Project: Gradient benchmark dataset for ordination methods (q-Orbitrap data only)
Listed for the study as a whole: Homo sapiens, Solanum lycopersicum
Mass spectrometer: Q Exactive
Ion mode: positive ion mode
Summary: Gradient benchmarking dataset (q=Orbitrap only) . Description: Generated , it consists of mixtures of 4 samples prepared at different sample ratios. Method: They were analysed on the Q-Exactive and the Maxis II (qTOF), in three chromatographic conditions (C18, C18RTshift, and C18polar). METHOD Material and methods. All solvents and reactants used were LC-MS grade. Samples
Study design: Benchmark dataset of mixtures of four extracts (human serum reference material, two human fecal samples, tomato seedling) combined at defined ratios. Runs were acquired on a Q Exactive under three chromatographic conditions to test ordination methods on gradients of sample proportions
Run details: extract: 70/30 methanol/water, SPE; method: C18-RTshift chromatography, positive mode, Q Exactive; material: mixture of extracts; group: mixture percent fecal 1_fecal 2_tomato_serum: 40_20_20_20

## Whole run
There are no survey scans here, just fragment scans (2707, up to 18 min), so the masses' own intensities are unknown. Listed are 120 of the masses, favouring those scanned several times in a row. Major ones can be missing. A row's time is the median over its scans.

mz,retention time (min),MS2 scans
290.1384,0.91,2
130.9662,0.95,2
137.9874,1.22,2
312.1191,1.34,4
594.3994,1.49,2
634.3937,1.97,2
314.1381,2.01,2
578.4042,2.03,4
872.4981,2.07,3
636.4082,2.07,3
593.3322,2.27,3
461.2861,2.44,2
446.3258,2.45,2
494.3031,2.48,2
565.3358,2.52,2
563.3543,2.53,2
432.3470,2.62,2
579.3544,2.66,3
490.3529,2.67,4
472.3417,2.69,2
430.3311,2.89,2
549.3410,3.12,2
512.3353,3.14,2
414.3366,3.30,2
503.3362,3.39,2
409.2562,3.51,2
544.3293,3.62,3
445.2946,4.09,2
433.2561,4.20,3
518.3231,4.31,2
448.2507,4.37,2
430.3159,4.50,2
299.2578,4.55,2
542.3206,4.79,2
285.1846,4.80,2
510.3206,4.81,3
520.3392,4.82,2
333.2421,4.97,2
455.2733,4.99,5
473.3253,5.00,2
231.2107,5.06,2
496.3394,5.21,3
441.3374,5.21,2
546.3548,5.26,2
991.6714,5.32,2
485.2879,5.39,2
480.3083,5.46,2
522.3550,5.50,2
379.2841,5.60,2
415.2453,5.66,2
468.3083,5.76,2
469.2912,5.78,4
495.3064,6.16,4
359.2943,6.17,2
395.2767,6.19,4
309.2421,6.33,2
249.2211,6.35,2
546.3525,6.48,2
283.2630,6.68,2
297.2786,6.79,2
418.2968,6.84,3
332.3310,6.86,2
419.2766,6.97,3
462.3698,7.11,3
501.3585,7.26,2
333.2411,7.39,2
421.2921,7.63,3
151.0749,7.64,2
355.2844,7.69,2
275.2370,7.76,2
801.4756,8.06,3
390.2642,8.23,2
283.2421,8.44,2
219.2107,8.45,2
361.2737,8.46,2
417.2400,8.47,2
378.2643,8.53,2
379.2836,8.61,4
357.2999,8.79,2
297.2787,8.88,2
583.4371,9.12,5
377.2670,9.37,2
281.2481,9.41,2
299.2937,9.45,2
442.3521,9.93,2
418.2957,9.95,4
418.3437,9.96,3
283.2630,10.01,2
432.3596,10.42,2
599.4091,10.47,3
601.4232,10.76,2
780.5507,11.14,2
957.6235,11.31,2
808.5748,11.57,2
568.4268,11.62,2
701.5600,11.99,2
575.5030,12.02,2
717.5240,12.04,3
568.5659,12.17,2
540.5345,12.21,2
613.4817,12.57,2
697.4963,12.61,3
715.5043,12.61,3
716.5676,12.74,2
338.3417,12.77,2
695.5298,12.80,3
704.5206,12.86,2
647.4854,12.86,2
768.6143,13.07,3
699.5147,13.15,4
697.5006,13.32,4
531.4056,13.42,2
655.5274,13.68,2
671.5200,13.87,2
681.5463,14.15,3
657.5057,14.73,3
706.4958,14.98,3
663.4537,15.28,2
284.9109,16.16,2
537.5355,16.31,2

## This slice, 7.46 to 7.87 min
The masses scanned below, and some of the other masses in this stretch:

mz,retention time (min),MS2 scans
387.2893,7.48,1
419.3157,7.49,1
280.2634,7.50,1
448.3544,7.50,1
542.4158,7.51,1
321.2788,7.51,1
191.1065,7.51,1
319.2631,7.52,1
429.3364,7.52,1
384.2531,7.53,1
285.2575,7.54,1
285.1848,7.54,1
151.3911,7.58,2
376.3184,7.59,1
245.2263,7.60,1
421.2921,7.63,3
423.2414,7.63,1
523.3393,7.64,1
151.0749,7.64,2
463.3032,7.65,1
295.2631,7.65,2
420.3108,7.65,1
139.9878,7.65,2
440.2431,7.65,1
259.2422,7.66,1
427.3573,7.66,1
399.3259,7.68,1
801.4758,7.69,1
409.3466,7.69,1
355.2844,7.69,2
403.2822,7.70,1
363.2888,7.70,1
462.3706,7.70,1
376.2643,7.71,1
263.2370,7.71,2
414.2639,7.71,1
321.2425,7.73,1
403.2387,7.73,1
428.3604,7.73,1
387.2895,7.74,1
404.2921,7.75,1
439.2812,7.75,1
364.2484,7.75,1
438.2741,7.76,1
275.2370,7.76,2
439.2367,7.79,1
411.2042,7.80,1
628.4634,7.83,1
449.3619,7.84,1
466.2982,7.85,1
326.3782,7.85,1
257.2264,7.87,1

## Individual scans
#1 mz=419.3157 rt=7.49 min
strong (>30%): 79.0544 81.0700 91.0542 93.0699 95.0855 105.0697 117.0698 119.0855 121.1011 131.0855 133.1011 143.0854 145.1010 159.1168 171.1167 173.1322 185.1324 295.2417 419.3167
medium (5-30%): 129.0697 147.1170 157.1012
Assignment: C26H43O4+; most likely C26H42O4 as [M+H]+. No structure assigned. (p = 0.78). Class: Glycerolipids.
Chance of each structure for C26H42O4 [M+H]+: CCC=CCC=CCC=CCC=CCC=CCC=CCC(COCC(O)CO)OC 0.51; other 0.49

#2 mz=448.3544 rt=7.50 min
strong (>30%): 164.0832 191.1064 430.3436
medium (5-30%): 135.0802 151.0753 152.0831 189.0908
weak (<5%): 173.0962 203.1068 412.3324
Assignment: Mass differences fit H2O to 430.3436. Small ions: 151.0753 C9H11O2+, 135.0802 C9H11O+. Tentative formulas, best first: C24H51NO4P+, score 0.55; C26H46N3O3+, score 0.13. Top candidate: [M+H]+ of C24H50NO4P.

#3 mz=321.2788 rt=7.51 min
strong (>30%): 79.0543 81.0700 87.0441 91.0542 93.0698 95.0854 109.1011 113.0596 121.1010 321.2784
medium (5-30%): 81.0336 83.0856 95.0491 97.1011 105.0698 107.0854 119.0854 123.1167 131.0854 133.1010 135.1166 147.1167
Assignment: Composition C21H37O2+; not identified further. (p = 1.00)

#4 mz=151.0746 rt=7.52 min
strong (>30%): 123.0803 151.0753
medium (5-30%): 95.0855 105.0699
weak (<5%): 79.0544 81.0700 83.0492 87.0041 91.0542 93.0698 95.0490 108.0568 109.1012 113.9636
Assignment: Composition C9H11O2+; not identified further. (p = 1.00)

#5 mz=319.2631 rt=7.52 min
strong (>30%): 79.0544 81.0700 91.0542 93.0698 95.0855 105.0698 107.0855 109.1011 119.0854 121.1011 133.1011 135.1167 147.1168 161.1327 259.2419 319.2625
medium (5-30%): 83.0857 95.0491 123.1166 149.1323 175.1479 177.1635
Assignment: Mass differences fit C2H4O2 to 259.2419. A weak lead: FA 20:3;O methyl ester, C21H36O3, [M+H-H2O]+. (p = 0.70)

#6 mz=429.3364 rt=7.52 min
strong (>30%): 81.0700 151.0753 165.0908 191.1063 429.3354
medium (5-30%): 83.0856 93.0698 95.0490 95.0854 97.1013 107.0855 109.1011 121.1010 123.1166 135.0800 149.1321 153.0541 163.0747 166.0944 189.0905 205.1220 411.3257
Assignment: Composition C28H45O3+; not identified further. (p = 1.00) Class: Prenol lipids.

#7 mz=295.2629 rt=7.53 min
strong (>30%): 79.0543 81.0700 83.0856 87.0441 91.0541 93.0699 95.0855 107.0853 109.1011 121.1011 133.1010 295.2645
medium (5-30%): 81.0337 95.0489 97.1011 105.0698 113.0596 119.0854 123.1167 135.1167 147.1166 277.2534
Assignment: Composition C19H35O2+; not identified further. (p = 0.99)

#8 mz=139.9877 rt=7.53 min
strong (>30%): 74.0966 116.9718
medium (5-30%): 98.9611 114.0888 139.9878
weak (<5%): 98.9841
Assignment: Likely inorganic or metal-containing ion. This scan alone may not settle the call. (p = 0.78)

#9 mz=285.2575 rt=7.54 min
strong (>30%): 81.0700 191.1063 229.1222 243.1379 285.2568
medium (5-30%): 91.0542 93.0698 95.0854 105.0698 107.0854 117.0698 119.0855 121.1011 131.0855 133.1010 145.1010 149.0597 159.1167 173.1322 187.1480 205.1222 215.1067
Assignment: Small ions: 159.1167 C12H15+, 145.1010 C11H13+, 131.0855 C10H11+, 95.0854 C7H11+, 81.0700 C6H9+.

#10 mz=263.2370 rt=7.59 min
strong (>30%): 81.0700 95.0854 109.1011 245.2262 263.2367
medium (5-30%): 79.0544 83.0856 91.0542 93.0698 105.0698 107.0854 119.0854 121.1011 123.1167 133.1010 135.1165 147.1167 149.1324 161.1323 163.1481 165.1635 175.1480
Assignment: Composition C18H31O+; not identified further. (p = 1.00) Class: Fatty Acyls.

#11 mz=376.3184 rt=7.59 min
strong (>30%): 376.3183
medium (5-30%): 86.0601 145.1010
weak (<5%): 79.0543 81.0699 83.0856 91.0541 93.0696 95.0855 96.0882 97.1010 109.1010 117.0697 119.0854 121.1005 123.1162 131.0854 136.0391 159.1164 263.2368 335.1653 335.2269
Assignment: Small ions: 159.1164 C12H15+, 145.1010 C11H13+, 95.0855 C7H11+, 86.0601 C4H8NO+, 81.0699 C6H9+.

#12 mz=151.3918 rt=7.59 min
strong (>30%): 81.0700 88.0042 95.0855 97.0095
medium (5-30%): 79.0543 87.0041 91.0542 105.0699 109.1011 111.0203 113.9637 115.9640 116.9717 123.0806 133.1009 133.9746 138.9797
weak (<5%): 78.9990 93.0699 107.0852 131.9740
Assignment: Unassigned.

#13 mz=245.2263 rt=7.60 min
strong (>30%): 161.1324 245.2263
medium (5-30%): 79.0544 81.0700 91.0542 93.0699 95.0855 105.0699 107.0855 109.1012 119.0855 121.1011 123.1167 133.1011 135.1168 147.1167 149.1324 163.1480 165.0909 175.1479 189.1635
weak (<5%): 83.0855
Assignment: Composition C18H29+; not identified further. (p = 1.00)

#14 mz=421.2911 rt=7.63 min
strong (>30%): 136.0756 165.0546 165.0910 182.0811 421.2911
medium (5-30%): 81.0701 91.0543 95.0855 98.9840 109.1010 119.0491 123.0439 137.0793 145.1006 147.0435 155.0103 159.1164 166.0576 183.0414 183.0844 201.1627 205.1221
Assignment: Small ions: 165.0910 C10H13O2+, 136.0756 C8H10NO+, 123.0439 C7H7O2+, 109.1010 C8H13+, 91.0543 C7H7+. Possible markers: 136.0756 (tyrosine immonium).

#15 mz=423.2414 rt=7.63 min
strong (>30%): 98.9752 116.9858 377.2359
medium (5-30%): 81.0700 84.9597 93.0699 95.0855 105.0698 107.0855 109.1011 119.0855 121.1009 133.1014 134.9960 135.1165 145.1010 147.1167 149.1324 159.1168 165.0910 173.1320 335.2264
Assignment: Mass differences fit CH2O2 to 377.2359. Small ions: 109.1011 C8H13+, 107.0855 C8H11+, 95.0855 C7H11+, 93.0699 C7H9+, 81.0700 C6H9+.

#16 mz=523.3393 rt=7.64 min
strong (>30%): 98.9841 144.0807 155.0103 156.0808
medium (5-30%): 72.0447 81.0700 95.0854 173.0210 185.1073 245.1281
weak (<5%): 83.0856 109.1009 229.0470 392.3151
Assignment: Ion formula probably C26H52O8P+. This scan alone may not settle the call. Some main peaks are unassigned, so the spectrum may be mixed.

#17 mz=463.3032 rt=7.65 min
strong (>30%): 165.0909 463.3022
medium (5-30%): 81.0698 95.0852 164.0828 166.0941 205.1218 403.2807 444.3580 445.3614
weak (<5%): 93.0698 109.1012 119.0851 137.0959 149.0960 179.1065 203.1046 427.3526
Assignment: Mass differences fit C2H4O2 to 403.2807. C25H44NaO6+; most likely C25H44O6 as [M+Na]+. No structure assigned. This ion alone may not settle the call. (p = 0.76)

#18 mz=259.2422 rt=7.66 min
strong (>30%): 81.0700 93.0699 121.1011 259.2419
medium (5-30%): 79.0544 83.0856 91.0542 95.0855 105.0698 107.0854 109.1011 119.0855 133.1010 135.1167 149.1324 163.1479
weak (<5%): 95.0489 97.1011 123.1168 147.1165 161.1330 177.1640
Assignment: Composition C19H31+; not identified further. (p = 1.00)

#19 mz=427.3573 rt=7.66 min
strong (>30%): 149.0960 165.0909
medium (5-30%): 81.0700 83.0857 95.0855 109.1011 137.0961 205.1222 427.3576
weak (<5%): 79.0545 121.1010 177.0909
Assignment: Composition C29H47O2+; not identified further. (p = 1.00) Class: Prenol lipids.

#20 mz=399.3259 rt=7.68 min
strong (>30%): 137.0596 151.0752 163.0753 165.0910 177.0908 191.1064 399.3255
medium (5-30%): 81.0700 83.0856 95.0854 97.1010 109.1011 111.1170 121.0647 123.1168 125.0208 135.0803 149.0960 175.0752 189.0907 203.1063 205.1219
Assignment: Composition C27H43O2+; not identified further. (p = 0.99) Class: Prenol lipids.

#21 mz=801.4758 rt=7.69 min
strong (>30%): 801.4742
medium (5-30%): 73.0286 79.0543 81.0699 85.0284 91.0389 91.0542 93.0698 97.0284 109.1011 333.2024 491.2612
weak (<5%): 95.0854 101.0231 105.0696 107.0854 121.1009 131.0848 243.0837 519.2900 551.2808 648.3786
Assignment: Ion formula probably C43H70NaO12+. This scan alone may not settle the call. (p = 0.72)

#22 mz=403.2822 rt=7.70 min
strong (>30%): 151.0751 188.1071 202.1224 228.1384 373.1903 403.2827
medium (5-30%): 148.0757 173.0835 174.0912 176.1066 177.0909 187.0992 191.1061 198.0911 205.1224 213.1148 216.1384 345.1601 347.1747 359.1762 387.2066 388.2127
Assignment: Composition C23H40NaO4+; not identified further. This ion alone may not settle the call. Some main peaks are unassigned, so the spectrum may be mixed.

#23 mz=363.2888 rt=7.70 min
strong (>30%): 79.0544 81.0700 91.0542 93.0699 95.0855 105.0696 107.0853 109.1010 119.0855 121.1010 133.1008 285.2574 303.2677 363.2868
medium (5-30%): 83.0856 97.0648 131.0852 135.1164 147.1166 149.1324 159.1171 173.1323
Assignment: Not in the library, but it fragments like Oxandrolone (CC12COC(=O)CC1CCC1C2CCC2(C)C1CCC2(C)O) offset by +56.0626 = +C4H8. So [M+H]+ of C23H38O3. The link is tentative.

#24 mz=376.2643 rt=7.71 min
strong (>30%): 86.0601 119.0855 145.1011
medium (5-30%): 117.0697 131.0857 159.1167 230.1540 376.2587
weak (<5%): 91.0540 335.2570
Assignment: Ion formula probably C26H34NO+. (p = 0.58)

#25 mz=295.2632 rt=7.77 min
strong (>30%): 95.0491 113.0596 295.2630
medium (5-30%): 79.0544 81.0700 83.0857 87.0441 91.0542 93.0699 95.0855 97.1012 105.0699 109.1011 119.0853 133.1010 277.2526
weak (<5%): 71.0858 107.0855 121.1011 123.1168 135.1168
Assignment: Composition C19H35O2+; not identified further. (p = 1.00)

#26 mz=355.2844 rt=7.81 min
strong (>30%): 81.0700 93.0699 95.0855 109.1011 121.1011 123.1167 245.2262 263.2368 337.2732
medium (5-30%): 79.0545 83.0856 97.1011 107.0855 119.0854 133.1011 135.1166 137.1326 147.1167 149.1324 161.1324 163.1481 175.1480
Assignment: Mass differences fit H2O to 337.2732. C21H39O4+; most likely C21H38O4 as [M+H]+. No structure assigned. (p = 0.95)

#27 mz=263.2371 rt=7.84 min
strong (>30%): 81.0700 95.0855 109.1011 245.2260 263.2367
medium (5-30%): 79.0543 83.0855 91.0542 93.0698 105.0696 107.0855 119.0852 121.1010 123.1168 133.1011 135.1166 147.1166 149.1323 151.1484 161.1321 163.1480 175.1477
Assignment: Composition C18H31O+; not identified further. (p = 1.00) Class: Fatty Acyls.

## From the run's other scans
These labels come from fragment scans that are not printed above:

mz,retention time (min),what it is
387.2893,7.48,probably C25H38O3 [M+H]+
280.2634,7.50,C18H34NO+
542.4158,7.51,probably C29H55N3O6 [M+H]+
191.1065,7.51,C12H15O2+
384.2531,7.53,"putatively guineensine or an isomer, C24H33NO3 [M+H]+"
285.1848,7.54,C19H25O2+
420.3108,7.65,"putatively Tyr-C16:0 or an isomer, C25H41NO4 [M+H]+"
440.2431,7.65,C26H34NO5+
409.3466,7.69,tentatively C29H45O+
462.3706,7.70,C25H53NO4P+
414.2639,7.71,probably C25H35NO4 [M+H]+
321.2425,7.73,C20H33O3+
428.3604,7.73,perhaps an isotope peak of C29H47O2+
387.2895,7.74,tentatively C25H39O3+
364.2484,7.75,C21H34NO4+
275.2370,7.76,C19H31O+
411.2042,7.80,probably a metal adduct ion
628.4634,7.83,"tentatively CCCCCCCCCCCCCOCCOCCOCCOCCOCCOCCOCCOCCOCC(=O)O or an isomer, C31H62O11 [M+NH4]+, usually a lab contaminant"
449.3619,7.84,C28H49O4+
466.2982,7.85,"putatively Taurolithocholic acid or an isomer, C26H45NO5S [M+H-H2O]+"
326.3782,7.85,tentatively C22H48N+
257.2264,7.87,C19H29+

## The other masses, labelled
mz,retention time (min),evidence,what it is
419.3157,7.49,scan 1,probably C26H42O4 [M+H]+
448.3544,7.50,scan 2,not assigned
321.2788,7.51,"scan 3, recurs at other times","C21H37O2+ (perhaps background, or a peak's tail)"
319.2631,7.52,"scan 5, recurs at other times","tentatively FA 20:3;O methyl ester, C21H36O3 [M+H-H2O]+ (perhaps background, or a peak's tail)"
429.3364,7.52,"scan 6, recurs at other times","C28H45O3+ (perhaps background, or a peak's tail)"
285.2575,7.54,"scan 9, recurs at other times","not assigned (perhaps background, or a peak's tail)"
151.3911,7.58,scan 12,not assigned
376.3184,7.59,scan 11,not assigned
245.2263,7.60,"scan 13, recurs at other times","C18H29+ (perhaps background, or a peak's tail)"
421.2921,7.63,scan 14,not assigned
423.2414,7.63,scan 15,not assigned
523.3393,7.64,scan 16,tentatively C26H52O8P+ (the spectrum may be mixed)
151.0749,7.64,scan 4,C9H11O2+
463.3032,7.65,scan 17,probably C25H44O6 [M+Na]+
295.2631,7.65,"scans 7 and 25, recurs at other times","C19H35O2+ (perhaps background, or a peak's tail)"
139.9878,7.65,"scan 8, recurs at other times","probably an inorganic or metal-containing ion (perhaps background, or a peak's tail)"
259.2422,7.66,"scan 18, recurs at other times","C19H31+ (perhaps background, or a peak's tail)"
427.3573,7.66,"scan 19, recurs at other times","C29H47O2+ (perhaps background, or a peak's tail)"
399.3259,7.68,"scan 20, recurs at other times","C27H43O2+ (perhaps background, or a peak's tail)"
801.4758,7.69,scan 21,tentatively C43H70NaO12+
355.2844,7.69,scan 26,probably C21H38O4 [M+H]+
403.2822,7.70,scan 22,probably C23H40NaO4+ (the spectrum may be mixed)
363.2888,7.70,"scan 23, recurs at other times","probably C23H38O3 [M+H]+ (perhaps background, or a peak's tail)"
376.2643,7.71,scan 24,tentatively C26H34NO+
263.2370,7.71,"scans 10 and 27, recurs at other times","C18H31O+ (perhaps background, or a peak's tail)"
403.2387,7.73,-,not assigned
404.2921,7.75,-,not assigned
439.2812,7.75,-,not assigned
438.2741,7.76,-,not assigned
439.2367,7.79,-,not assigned